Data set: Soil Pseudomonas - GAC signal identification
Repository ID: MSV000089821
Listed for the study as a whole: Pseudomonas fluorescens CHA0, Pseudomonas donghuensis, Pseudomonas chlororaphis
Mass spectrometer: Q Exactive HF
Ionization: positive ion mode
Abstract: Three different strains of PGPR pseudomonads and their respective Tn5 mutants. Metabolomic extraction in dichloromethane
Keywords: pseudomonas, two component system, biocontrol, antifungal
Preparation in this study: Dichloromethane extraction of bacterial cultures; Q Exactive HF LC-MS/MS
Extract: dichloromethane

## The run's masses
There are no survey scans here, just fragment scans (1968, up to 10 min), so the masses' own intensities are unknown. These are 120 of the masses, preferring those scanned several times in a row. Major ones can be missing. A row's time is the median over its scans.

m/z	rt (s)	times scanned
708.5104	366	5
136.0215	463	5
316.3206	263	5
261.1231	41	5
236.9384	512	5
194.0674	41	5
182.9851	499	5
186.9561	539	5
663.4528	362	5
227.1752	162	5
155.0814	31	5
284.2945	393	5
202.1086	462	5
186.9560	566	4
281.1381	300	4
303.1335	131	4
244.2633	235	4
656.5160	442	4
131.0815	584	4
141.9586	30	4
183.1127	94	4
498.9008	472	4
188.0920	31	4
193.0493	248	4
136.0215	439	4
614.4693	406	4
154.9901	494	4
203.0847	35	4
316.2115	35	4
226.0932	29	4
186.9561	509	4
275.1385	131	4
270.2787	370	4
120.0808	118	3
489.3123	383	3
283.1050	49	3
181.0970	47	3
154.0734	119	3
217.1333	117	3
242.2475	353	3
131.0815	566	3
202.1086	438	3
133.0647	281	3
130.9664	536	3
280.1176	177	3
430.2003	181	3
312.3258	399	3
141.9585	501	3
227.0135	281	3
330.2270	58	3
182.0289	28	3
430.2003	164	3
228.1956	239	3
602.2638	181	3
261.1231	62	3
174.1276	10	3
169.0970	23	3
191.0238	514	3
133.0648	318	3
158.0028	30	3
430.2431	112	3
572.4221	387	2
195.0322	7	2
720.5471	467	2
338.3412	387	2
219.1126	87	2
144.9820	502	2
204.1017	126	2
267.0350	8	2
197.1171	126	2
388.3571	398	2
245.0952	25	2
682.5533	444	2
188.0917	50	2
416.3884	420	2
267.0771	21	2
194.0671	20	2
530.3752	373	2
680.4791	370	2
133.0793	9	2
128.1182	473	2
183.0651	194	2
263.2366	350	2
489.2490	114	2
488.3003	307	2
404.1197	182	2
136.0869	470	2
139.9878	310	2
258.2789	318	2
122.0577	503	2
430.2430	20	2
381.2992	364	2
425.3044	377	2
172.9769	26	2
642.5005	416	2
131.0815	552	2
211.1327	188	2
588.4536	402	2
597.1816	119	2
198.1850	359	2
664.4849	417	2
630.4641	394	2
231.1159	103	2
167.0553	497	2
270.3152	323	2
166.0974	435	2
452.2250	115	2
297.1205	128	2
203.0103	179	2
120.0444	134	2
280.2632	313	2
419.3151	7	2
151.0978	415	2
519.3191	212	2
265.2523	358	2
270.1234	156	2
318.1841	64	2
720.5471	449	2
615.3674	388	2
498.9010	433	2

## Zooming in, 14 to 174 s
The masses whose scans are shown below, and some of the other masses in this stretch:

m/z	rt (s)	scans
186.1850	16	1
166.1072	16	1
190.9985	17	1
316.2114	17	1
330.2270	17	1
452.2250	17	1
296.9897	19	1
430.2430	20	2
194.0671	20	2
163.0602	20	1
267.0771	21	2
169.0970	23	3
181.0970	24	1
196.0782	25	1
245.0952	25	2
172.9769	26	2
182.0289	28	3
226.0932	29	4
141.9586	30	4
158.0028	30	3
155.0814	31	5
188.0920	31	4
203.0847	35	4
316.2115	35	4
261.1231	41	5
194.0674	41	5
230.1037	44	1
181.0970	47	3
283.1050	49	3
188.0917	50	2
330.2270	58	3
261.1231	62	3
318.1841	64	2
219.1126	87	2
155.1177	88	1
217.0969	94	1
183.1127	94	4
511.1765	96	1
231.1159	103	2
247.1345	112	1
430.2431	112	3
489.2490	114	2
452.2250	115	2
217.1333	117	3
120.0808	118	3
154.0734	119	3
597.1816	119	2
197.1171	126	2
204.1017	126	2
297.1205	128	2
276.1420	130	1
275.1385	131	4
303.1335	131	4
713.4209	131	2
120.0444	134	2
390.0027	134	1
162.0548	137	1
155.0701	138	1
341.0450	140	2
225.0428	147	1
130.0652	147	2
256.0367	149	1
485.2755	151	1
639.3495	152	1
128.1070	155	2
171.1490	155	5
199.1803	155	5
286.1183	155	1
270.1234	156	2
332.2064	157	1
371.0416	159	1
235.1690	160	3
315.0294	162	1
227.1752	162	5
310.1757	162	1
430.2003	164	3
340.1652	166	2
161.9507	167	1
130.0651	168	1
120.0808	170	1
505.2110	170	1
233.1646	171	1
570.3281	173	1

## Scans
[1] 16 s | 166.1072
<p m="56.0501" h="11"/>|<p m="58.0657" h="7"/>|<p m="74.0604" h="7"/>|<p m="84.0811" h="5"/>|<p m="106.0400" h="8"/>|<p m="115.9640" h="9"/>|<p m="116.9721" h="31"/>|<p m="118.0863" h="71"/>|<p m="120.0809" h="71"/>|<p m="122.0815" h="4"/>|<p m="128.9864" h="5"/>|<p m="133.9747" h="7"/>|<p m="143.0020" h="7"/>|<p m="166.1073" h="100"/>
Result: Likely formula C6H15NO4 ([M+H]+, ion C6H16NO4+).

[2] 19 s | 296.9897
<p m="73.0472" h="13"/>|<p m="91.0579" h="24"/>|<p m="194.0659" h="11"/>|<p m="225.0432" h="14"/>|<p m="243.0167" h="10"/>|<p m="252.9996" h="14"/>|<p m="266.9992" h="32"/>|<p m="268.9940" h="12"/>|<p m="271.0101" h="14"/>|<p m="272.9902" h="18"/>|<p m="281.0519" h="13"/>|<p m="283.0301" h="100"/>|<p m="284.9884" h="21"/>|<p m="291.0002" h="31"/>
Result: Precursor loses CO2 to 252.9996.

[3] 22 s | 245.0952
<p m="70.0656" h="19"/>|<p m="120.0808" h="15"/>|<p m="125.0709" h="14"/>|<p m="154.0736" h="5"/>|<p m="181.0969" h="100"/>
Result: Likely formula C10H16N2O3S ([M+H]+, ion C10H17N2O3S+).
Peaks: 70.0656: C4H8N+ loss of C6H9NO3S | 120.0808: C8H10N+ loss of C2H7NO3S | 125.0709: C6H9N2O+ loss of C4H8O2S | 181.0969: C9H13N2O2+ loss of CH4OS
Possible structures for C10H16N2O3S [M+H]+ (probability): Cyclo(L-Pro-OMet), C[S+]([O-])CCC1NC(=O)C2CCCN2C1=O: 0.45 | none of these: 0.55

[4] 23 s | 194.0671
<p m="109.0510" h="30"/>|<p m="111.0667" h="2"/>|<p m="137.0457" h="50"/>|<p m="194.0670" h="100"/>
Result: Likely formula C7H7N5O2 ([M+H]+, ion C7H8N5O2+).
Peaks: 109.0510: C4H5N4+ loss of C3H3NO2 | 111.0667: C4H7N4+ loss of C3HNO2 | 137.0457: C5H5N4O+ loss of C2H3NO | 194.0670: precursor
Possible structures for C7H7N5O2 [M+H]+ (probability): Toxoflavin, Cn1ncnc2c(=O)n(C)c(=O)nc1-2: 0.34 | Fervenulin, Cn1c(=O)c2ncnnc2n(C)c1=O: 0.14 | 3,6-dimethyl-4aH-pyrimido[5,4-e][1,2,4]triazine-5,7-dione, CC1=NC2C(=O)N(C)C(=O)N=C2N=N1: 0.06 | CN1C(=O)C(=N)C(=NC#N)N(C)C1=O: 0.03 | none of these: 0.43

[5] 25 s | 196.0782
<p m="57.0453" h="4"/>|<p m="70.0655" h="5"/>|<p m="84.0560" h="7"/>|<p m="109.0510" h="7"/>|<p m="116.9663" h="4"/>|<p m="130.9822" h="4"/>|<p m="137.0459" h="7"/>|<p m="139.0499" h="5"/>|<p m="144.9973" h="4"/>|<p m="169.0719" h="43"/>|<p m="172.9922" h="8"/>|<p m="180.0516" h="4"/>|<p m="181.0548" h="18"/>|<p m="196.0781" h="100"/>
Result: Low-mass fragments fit 70.0655 C4H8N+.

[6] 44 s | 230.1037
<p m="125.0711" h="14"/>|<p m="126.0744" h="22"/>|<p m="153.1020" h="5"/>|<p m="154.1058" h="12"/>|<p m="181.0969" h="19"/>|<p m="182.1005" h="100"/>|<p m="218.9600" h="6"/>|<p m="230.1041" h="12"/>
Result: The ion is C10H17N2O2S+. What was isolated is the M+1 isotope of that ion.

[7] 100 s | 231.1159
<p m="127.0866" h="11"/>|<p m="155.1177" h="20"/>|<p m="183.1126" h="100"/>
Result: [M+H]+ of C10H18N2O2S; probably 3-(2-methylsulfanylethyl)-6-propan-2-ylpiperazine-2,5-dione, CSCCC1NC(=O)C(C(C)C)NC1=O or a near isomer. Class: Carboximidic acids and derivatives.
Peaks: 127.0866: C6H11N2O+ loss of C4H8OS | 155.1177: C8H15N2O+ loss of C2H4OS | 183.1126: C9H15N2O2+ loss of CH4S

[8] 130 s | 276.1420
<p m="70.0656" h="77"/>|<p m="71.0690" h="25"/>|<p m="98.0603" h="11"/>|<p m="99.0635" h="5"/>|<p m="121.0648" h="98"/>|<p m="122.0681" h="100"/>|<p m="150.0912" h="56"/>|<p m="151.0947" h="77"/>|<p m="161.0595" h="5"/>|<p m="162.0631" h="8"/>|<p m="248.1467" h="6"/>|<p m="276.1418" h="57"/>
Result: Best ion formula, uncertain: C15H19N2O3+. What was isolated is the M+1 isotope of that ion.

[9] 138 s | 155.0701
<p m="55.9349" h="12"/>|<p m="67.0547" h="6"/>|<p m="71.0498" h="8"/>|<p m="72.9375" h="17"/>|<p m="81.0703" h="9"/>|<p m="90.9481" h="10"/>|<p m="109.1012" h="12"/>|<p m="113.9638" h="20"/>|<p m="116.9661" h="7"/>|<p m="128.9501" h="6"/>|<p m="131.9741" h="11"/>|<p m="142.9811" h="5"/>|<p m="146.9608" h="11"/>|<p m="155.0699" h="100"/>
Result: Precursor loses C2H2O3 to 81.0703. Low-mass fragments fit 81.0703 C6H9+, 67.0547 C5H7+.

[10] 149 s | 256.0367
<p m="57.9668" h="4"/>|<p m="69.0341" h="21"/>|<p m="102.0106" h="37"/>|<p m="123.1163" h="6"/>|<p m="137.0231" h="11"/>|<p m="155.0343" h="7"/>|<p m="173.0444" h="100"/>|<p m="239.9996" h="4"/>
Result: Low-mass fragments fit 155.0343 C7H7O4+, 137.0231 C7H5O3+. Ranked ion formulas (unconfirmed): C10H11NO5P+, score 0.80. The first would be C10H10NO5P as [M+H]+.

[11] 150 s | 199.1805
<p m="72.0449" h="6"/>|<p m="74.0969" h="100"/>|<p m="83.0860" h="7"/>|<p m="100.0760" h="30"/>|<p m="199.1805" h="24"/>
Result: The ion is C11H23N2O+. Class: Organic carbonic acids and derivatives. Possibly formed in the source.
Peaks: 72.0449: C3H6NO+ loss of C8H17N | 74.0969: C4H12N+ loss of C7H11NO | 83.0860: C6H11+ loss of C5H12N2O | 100.0760: C5H10NO+ loss of C6H13N | 199.1805: precursor

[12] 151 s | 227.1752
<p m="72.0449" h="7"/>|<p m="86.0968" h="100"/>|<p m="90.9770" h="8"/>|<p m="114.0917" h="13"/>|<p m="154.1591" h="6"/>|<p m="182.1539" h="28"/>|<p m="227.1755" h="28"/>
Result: The ion is C12H23N2O2+. Class: Carboxylic acids and derivatives.
Peaks: 72.0449: C3H6NO+ loss of C9H17NO | 86.0968: C5H12N+ loss of C7H11NO2 | 114.0917: C6H12NO+ loss of C6H11NO | 154.1591: C10H20N+ loss of C2H3NO2 | 182.1539: C11H20NO+ loss of CH3NO | 227.1755: precursor

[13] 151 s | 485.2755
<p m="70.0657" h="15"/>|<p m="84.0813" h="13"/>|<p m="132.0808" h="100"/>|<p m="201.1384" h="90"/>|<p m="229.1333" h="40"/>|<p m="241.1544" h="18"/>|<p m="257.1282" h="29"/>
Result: Likely formula C26H36N4O5 ([M+H]+, ion C26H37N4O5+).
Peaks: 70.0657: C4H8N+ | 84.0813: C5H10N+ | 132.0808: C9H10N+ | 201.1384: C13H17N2+ | 229.1333: C14H17N2O+ | 241.1544: C12H21N2O3+ | 257.1282: C15H17N2O2+

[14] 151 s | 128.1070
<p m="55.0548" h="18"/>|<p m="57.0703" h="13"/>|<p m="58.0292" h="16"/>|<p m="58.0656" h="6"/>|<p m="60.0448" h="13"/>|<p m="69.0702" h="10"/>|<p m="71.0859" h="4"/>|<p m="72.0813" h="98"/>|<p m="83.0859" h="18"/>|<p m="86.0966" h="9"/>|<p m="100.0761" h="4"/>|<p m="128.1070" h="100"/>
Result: The ion is C7H14NO+.
Peaks: 55.0548: C4H7+ loss of C3H7NO | 57.0703: C4H9+ loss of C3H5NO | 58.0292: C2H4NO+ loss of C5H10 | 58.0656: C3H8N+ loss of C4H6O | 60.0448: C2H6NO+ loss of C5H8 | 69.0702: C5H9+ loss of C2H5NO | 71.0859: C5H11+ loss of C2H3NO | 72.0813: C4H10N+ loss of C3H4O | 83.0859: C6H11+ loss of CH3NO | 86.0966: C5H12N+ loss of C2H2O | 100.0761: C5H10NO+ loss of C2H4 | 128.1070: precursor

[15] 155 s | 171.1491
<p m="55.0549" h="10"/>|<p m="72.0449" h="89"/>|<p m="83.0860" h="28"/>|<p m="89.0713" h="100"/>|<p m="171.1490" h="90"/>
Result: Likely formula C9H18N2O ([M+H]+, ion C9H19N2O+).
Peaks: 55.0549: C4H7+ loss of C5H12N2O | 72.0449: C3H6NO+ loss of C6H13N | 83.0860: C6H11+ loss of C3H8N2O | 89.0713: C3H9N2O+ loss of C6H10 | 171.1490: precursor
Possible structures for C9H18N2O [M+H]+ (probability): 3-Cyclohexyl-1,1-dimethylurea, CN(C)C(=O)NC1CCCCC1: 0.28 | none of these: 0.72

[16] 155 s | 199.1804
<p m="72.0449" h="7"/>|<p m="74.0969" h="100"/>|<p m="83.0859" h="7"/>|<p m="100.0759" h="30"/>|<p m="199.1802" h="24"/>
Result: The ion is C11H23N2O+. Class: Organic carbonic acids and derivatives. Possibly formed in the source.
Peaks: 72.0449: C3H6NO+ loss of C8H17N | 74.0969: C4H12N+ loss of C7H11NO | 83.0859: C6H11+ loss of C5H12N2O | 100.0759: C5H10NO+ loss of C6H13N | 199.1802: precursor

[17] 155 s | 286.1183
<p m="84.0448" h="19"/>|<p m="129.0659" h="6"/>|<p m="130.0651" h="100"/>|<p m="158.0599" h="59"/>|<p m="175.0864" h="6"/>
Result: Likely formula C15H15N3O3 ([M+H]+, ion C15H16N3O3+).
Peaks: 84.0448: C4H6NO+ | 129.0659: C5H9N2O2+ loss of C10H7NO | 130.0651: C9H8N+ loss of C6H8N2O3 | 158.0599: C10H8NO+ loss of C5H8N2O2 | 175.0864: C10H11N2O+ loss of C5H5NO2
Possible structures for C15H15N3O3 [M+H]+ (probability): N-(2,6-dioxopiperidin-3-yl)-2-(1H-indol-3-yl)acetamide, O=C1CCC(NC(=O)Cc2c[nH]c3ccccc23)C(=O)N1: 0.40 | none of these: 0.60

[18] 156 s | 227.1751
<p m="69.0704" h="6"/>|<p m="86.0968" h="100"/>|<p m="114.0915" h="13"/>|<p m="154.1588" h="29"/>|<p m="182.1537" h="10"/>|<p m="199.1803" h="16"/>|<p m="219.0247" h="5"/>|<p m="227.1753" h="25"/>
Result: The ion is C12H23N2O2+. Class: Carboxylic acids and derivatives.
Peaks: 69.0704: C5H9+ loss of C7H14N2O2 | 86.0968: C5H12N+ loss of C7H11NO2 | 114.0915: C6H12NO+ loss of C6H11NO | 154.1588: C10H20N+ loss of C2H3NO2 | 182.1537: C11H20NO+ loss of CH3NO | 199.1803: C11H23N2O+ loss of CO | 227.1753: precursor

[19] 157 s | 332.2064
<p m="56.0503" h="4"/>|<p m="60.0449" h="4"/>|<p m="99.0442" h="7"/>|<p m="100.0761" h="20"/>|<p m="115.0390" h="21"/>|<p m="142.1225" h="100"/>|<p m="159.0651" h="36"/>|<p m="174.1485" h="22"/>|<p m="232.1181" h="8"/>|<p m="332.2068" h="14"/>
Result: Best ion formula, uncertain: C16H30NO6+.
Peaks: 56.0503: C3H6N+ | 60.0449: C2H6NO+ | 99.0442: C5H7O2+ | 100.0761: C5H10NO+ | 115.0390: C5H7O3+ | 142.1225: C8H16NO+ loss of C8H14O5 | 159.0651: C7H11O4+ loss of C9H19NO2 | 174.1485: C9H20NO2+ loss of C7H10O4 | 232.1181: C10H18NO5+ loss of C6H12O | 332.2068: precursor

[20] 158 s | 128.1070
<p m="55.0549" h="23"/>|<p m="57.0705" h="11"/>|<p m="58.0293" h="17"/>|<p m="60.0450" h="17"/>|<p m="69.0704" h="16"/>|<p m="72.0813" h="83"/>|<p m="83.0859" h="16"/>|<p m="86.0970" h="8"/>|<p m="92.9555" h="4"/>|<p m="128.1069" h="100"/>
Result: The ion is C7H14NO+.
Peaks: 55.0549: C4H7+ loss of C3H7NO | 57.0705: C4H9+ loss of C3H5NO | 58.0293: C2H4NO+ loss of C5H10 | 60.0450: C2H6NO+ loss of C5H8 | 69.0704: C5H9+ loss of C2H5NO | 72.0813: C4H10N+ loss of C3H4O | 83.0859: C6H11+ loss of CH3NO | 86.0970: C5H12N+ loss of C2H2O | 128.1069: precursor

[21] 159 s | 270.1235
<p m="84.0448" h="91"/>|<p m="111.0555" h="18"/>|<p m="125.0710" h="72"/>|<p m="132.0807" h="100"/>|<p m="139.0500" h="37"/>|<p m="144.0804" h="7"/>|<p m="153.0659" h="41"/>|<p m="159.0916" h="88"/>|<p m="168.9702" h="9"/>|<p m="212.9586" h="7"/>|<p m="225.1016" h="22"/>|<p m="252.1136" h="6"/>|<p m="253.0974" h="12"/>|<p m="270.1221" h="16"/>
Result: The ion is C15H16N3O2+.
Peaks: 84.0448: C4H6NO+ loss of C11H10N2O | 111.0555: C5H7N2O+ loss of C10H9NO | 125.0710: C6H9N2O+ loss of C9H7NO | 132.0807: C9H10N+ loss of C6H6N2O2 | 139.0500: C6H7N2O2+ loss of C9H9N | 144.0804: C10H10N+ loss of C5H6N2O2 | 153.0659: C7H9N2O2+ loss of C8H7N | 159.0916: C10H11N2+ loss of C5H5NO2 | 225.1016: C14H13N2O+ loss of CH3NO | 252.1136: C15H14N3O+ loss of H2O | 253.0974: C15H13N2O2+ loss of NH3 | 270.1221: precursor

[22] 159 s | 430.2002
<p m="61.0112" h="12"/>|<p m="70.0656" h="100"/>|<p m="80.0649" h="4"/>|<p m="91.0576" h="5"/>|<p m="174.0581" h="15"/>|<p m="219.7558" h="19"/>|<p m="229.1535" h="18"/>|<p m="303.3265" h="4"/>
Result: Likely formula C19H31N3O6S ([M+H]+, ion C19H32N3O6S+).
Peaks: 61.0112: C2H5S+ | 70.0656: C4H8N+ | 91.0576: C4H11S+ | 174.0581: C7H12NO2S+

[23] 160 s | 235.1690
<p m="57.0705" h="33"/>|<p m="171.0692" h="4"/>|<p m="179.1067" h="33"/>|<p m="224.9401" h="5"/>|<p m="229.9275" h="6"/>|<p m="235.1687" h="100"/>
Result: Likely formula C15H22O2 ([M+H]+, ion C15H23O2+).
Peaks: 57.0705: C4H9+ loss of C11H14O2 | 179.1067: C11H15O2+ loss of C4H8 | 235.1687: precursor
Possible structures for C15H22O2 [M+H]+ (probability): 3,5-Ditert-butyl-4-hydroxybenzaldehyde, CC(C)(C)c1cc(C=O)cc(C(C)(C)C)c1O: 0.41 | 3,5-Di-tert-butylsalicylaldehyde, CC(C)(C)c1cc(C=O)c(O)c(C(C)(C)C)c1: 0.10 | none of these: 0.49

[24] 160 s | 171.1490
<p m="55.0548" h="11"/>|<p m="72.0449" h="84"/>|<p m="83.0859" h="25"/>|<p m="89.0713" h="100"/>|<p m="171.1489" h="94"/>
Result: Likely formula C9H18N2O ([M+H]+, ion C9H19N2O+).
Peaks: 55.0548: C4H7+ loss of C5H12N2O | 72.0449: C3H6NO+ loss of C6H13N | 83.0859: C6H11+ loss of C3H8N2O | 89.0713: C3H9N2O+ loss of C6H10 | 171.1489: precursor
Possible structures for C9H18N2O [M+H]+ (probability): 3-Cyclohexyl-1,1-dimethylurea, CN(C)C(=O)NC1CCCCC1: 0.28 | none of these: 0.72

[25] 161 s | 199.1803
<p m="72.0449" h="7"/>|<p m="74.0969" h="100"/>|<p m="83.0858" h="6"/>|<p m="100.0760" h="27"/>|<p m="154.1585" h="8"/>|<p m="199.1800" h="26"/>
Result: The ion is C11H23N2O+. Class: Organic carbonic acids and derivatives. Possibly formed in the source.
Peaks: 72.0449: C3H6NO+ loss of C8H17N | 74.0969: C4H12N+ loss of C7H11NO | 83.0858: C6H11+ loss of C5H12N2O | 100.0760: C5H10NO+ loss of C6H13N | 154.1585: C10H20N+ loss of CH3NO | 199.1800: precursor

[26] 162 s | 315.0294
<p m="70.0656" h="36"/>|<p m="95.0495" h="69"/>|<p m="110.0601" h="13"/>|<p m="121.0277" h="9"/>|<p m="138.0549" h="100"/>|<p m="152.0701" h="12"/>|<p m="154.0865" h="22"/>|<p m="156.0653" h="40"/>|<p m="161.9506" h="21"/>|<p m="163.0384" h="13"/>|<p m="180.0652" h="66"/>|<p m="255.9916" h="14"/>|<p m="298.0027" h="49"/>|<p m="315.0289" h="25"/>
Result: Likely formula C13H12Cl2N2O3 ([M+H]+, ion C13H13Cl2N2O3+).
Peaks: 70.0656: C4H8N+ | 95.0495: C6H7O+ | 110.0601: C6H8NO+ | 121.0277: C7H5O2+ loss of C6H8Cl2N2O | 138.0549: C7H8NO2+ loss of C6H5Cl2NO | 152.0701: C8H10NO2+ loss of C5H3Cl2NO | 154.0865: C8H12NO2+ loss of C5HCl2NO | 156.0653: C7H10NO3+ loss of C6H3Cl2N | 161.9506: C5H2Cl2NO+ loss of C8H11NO2 | 163.0384: C9H7O3+ loss of C4H6Cl2N2 | 180.0652: C9H10NO3+ loss of C4H3Cl2N | 298.0027: C13H10Cl2NO3+ loss of NH3 | 315.0289: precursor

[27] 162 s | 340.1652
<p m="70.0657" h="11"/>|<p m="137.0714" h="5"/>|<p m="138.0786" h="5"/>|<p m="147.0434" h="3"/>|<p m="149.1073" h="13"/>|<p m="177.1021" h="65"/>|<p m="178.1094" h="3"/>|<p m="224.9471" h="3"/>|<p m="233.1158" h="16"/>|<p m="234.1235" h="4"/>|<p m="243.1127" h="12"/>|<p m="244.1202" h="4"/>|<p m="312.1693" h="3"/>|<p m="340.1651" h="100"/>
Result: The ion is C19H22N3O3+. Class: Carboxylic acids and derivatives.
Peaks: 70.0657: C4H8N+ | 137.0714: C7H9N2O+ | 147.0434: C9H7O2+ loss of C10H15N3O | 149.1073: C9H13N2+ loss of C10H9NO3 | 177.1021: C10H13N2O+ loss of C9H9NO2 | 233.1158: C12H15N3O2+• | 234.1235: C12H16N3O2+ loss of C7H6O | 243.1127: C14H15N2O2+ loss of C5H7NO | 340.1651: precursor

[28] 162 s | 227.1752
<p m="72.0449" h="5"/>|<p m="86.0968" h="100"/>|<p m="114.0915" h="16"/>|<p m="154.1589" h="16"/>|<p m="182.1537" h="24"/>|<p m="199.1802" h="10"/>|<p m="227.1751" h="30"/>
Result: The ion is C12H23N2O2+.
Peaks: 72.0449: C3H6NO+ loss of C9H17NO | 86.0968: C5H12N+ loss of C7H11NO2 | 114.0915: C6H12NO+ loss of C6H11NO | 154.1589: C10H20N+ loss of C2H3NO2 | 182.1537: C11H20NO+ loss of CH3NO | 199.1802: C11H23N2O+ loss of CO | 227.1751: precursor

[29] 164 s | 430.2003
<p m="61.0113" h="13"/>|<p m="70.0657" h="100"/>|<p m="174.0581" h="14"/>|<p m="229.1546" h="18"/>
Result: Likely formula C19H31N3O6S ([M+H]+, ion C19H32N3O6S+).
Peaks: 61.0113: C2H5S+ | 70.0657: C4H8N+ | 174.0581: C7H12NO2S+ | 229.1546: C11H21N2O3+

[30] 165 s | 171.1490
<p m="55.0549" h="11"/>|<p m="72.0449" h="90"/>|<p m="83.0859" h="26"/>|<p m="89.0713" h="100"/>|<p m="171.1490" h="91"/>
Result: Likely formula C9H18N2O ([M+H]+, ion C9H19N2O+).
Peaks: 55.0549: C4H7+ loss of C5H12N2O | 72.0449: C3H6NO+ loss of C6H13N | 83.0859: C6H11+ loss of C3H8N2O | 89.0713: C3H9N2O+ loss of C6H10 | 171.1490: precursor
Possible structures for C9H18N2O [M+H]+ (probability): 3-Cyclohexyl-1,1-dimethylurea, CN(C)C(=O)NC1CCCCC1: 0.28 | none of these: 0.72

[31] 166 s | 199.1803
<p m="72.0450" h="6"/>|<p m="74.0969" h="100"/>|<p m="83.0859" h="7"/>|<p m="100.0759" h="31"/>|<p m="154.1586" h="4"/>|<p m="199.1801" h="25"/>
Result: The ion is C11H23N2O+. Class: Organic carbonic acids and derivatives. Possibly formed in the source.
Peaks: 72.0450: C3H6NO+ loss of C8H17N | 74.0969: C4H12N+ loss of C7H11NO | 83.0859: C6H11+ loss of C5H12N2O | 100.0759: C5H10NO+ loss of C6H13N | 154.1586: C10H20N+ loss of CH3NO | 199.1801: precursor

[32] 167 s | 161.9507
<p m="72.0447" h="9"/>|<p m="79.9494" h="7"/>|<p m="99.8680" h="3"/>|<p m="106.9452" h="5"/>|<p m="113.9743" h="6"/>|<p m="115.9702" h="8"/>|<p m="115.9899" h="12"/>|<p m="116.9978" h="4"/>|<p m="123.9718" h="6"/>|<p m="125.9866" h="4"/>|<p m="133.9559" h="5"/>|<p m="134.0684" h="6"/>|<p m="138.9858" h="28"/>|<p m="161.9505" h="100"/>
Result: Reads as inorganic or metal-containing ion.

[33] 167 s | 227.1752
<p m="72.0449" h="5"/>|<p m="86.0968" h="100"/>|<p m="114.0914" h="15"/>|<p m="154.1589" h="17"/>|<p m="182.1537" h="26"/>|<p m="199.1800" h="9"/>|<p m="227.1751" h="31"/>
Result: The ion is C12H23N2O2+. Class: Carboxylic acids and derivatives.
Peaks: 72.0449: C3H6NO+ loss of C9H17NO | 86.0968: C5H12N+ loss of C7H11NO2 | 114.0914: C6H12NO+ loss of C6H11NO | 154.1589: C10H20N+ loss of C2H3NO2 | 182.1537: C11H20NO+ loss of CH3NO | 199.1800: C11H23N2O+ loss of CO | 227.1751: precursor

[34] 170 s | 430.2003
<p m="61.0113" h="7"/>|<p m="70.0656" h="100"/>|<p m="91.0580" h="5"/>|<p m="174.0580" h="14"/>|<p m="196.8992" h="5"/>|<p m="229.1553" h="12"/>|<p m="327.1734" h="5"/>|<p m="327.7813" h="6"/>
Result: Likely formula C19H31N3O6S ([M+H]+, ion C19H32N3O6S+).
Peaks: 61.0113: C2H5S+ | 70.0656: C4H8N+ | 91.0580: C4H11S+ | 174.0580: C7H12NO2S+ | 229.1553: C11H21N2O3+ | 327.1734: C16H27N2O3S+ loss of C3H5NO3

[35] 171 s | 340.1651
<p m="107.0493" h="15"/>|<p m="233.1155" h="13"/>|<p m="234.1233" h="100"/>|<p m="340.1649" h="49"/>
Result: Likely formula C19H21N3O3 ([M+H]+, ion C19H22N3O3+).
Peaks: 107.0493: C7H7O+ | 233.1155: C12H15N3O2+• | 234.1233: C12H16N3O2+ loss of C7H6O | 340.1649: precursor

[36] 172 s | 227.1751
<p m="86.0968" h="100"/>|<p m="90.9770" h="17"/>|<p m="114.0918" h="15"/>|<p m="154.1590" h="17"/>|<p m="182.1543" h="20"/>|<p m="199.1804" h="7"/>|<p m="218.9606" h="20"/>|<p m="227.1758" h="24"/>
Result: Likely formula C12H22N2O2 ([M+H]+, ion C12H23N2O2+).
Peaks: 86.0968: C5H12N+ loss of C7H11NO2 | 114.0918: C6H12NO+ loss of C6H11NO | 154.1590: C10H20N+ loss of C2H3NO2 | 182.1543: C11H20NO+ loss of CH3NO | 199.1804: C11H23N2O+ loss of CO | 227.1758: precursor
Possible structures for C12H22N2O2 [M+H]+ (probability): Cyclo(L-leucyl-leucyl), CC(C)CC1NC(=O)C(CC(C)C)NC1=O: 0.51 | Cyclo-(Leu-Ile), CCC(C)C1N=C(O)C(CC(C)C)N=C1O: 0.04 | none of these: 0.45

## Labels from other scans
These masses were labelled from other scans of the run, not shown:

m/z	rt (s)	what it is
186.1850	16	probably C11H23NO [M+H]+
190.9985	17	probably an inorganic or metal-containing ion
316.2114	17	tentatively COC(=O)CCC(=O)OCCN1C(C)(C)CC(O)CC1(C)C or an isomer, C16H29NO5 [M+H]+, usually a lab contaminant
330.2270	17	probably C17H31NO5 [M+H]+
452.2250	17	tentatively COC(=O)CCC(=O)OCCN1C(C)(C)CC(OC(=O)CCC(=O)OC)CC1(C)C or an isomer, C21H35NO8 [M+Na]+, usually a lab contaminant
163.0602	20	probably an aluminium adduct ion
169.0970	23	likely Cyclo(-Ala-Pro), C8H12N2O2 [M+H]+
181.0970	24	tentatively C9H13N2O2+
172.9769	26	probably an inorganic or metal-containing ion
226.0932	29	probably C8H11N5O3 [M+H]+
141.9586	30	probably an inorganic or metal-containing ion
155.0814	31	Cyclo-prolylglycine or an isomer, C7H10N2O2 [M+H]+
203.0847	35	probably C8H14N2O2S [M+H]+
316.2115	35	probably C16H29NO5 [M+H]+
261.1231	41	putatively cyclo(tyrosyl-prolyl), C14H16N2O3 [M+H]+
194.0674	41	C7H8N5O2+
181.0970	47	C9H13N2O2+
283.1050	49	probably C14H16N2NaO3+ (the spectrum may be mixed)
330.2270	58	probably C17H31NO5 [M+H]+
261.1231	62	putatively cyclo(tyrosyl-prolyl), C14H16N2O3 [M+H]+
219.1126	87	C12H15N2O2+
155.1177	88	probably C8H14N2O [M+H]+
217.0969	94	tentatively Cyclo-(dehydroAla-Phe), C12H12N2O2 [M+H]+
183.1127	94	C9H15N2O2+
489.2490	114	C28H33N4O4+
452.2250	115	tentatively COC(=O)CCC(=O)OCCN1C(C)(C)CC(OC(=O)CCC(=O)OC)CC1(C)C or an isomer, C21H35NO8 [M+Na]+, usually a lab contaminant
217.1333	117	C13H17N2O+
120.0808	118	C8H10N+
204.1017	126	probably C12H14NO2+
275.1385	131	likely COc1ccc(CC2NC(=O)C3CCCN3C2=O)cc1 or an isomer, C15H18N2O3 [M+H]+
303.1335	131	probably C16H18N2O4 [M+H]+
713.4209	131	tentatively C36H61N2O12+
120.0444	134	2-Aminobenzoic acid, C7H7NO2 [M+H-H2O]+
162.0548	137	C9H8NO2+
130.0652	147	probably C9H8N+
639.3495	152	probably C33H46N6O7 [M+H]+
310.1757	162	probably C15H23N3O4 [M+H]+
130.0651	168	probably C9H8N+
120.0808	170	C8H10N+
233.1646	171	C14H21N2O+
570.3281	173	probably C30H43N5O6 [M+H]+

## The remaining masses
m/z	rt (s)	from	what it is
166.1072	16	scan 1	probably C6H15NO4 [M+H]+
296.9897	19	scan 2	unknown
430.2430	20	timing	probably [M+H]+ of the molecule that gives 452.2250 (C21H35NO8), usually a lab contaminant
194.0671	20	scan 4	probably C7H7N5O2 [M+H]+
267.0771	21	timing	probably [M+Na]+ of the molecule that gives 245.0952 (C10H16N2O3S)
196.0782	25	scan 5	unknown
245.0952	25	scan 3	probably C10H16N2O3S [M+H]+
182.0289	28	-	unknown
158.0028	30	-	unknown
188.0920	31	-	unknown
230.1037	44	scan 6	perhaps an isotope peak of C10H17N2O2S+
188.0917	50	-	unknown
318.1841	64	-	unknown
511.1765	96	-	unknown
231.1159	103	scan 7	likely 3-(2-methylsulfanylethyl)-6-propan-2-ylpiperazine-2,5-dione or an isomer, C10H18N2O2S [M+H]+
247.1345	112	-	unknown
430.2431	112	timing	probably [M+H]+ of the molecule that gives 452.2250 (C21H35NO8), usually a lab contaminant
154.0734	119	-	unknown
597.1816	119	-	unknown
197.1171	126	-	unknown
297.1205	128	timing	probably [M+Na]+ of the molecule that gives 275.1385 (likely COc1ccc(CC2NC(=O)C3CCCN3C2=O)cc1 or an isomer)
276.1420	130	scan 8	perhaps an isotope peak of C15H19N2O3+
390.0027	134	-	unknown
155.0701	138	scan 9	unknown
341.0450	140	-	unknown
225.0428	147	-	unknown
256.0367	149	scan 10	unknown
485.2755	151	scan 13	probably C26H36N4O5 [M+H]+
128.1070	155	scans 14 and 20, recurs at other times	C7H14NO+ (perhaps background, or a peak's tail)
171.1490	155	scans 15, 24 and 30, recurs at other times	probably C9H18N2O [M+H]+ (perhaps background, or a peak's tail)
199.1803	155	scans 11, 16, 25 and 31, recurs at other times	C11H23N2O+ (perhaps background, or a peak's tail)
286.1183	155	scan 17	probably C15H15N3O3 [M+H]+
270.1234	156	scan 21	C15H16N3O2+
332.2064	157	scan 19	tentatively C16H30NO6+
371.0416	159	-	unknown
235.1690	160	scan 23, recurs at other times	probably C15H22O2 [M+H]+ (perhaps background, or a peak's tail)
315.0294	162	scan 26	probably C13H12Cl2N2O3 [M+H]+
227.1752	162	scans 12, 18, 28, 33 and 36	probably C12H22N2O2 [M+H]+
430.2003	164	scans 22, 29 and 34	probably C19H31N3O6S [M+H]+
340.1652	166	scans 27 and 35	probably C19H21N3O3 [M+H]+
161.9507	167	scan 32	probably an inorganic or metal-containing ion
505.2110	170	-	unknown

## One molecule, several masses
- At 17 s, 2 masses probably come from one molecule, tentatively COC(=O)CCC(=O)OCCN1C(C)(C)CC(OC(=O)CCC(=O)OC)CC1(C)C or an isomer (C21H35NO8), usually a lab contaminant: 452.2250 [M+Na]+ and 430.2430 [M+H]+.
- At 25 s, 2 masses probably come from one molecule, C10H16N2O3S: 245.0952 [M+H]+ and 267.0771 [M+Na]+.
- At 115 s, 2 masses probably come from one molecule, tentatively COC(=O)CCC(=O)OCCN1C(C)(C)CC(OC(=O)CCC(=O)OC)CC1(C)C or an isomer (C21H35NO8), usually a lab contaminant: 452.2250 [M+Na]+ and 430.2431 [M+H]+.
- At 131 s, 2 masses probably come from one molecule, likely COc1ccc(CC2NC(=O)C3CCCN3C2=O)cc1 or an isomer (C15H18N2O3): 275.1385 [M+H]+ and 297.1205 [M+Na]+.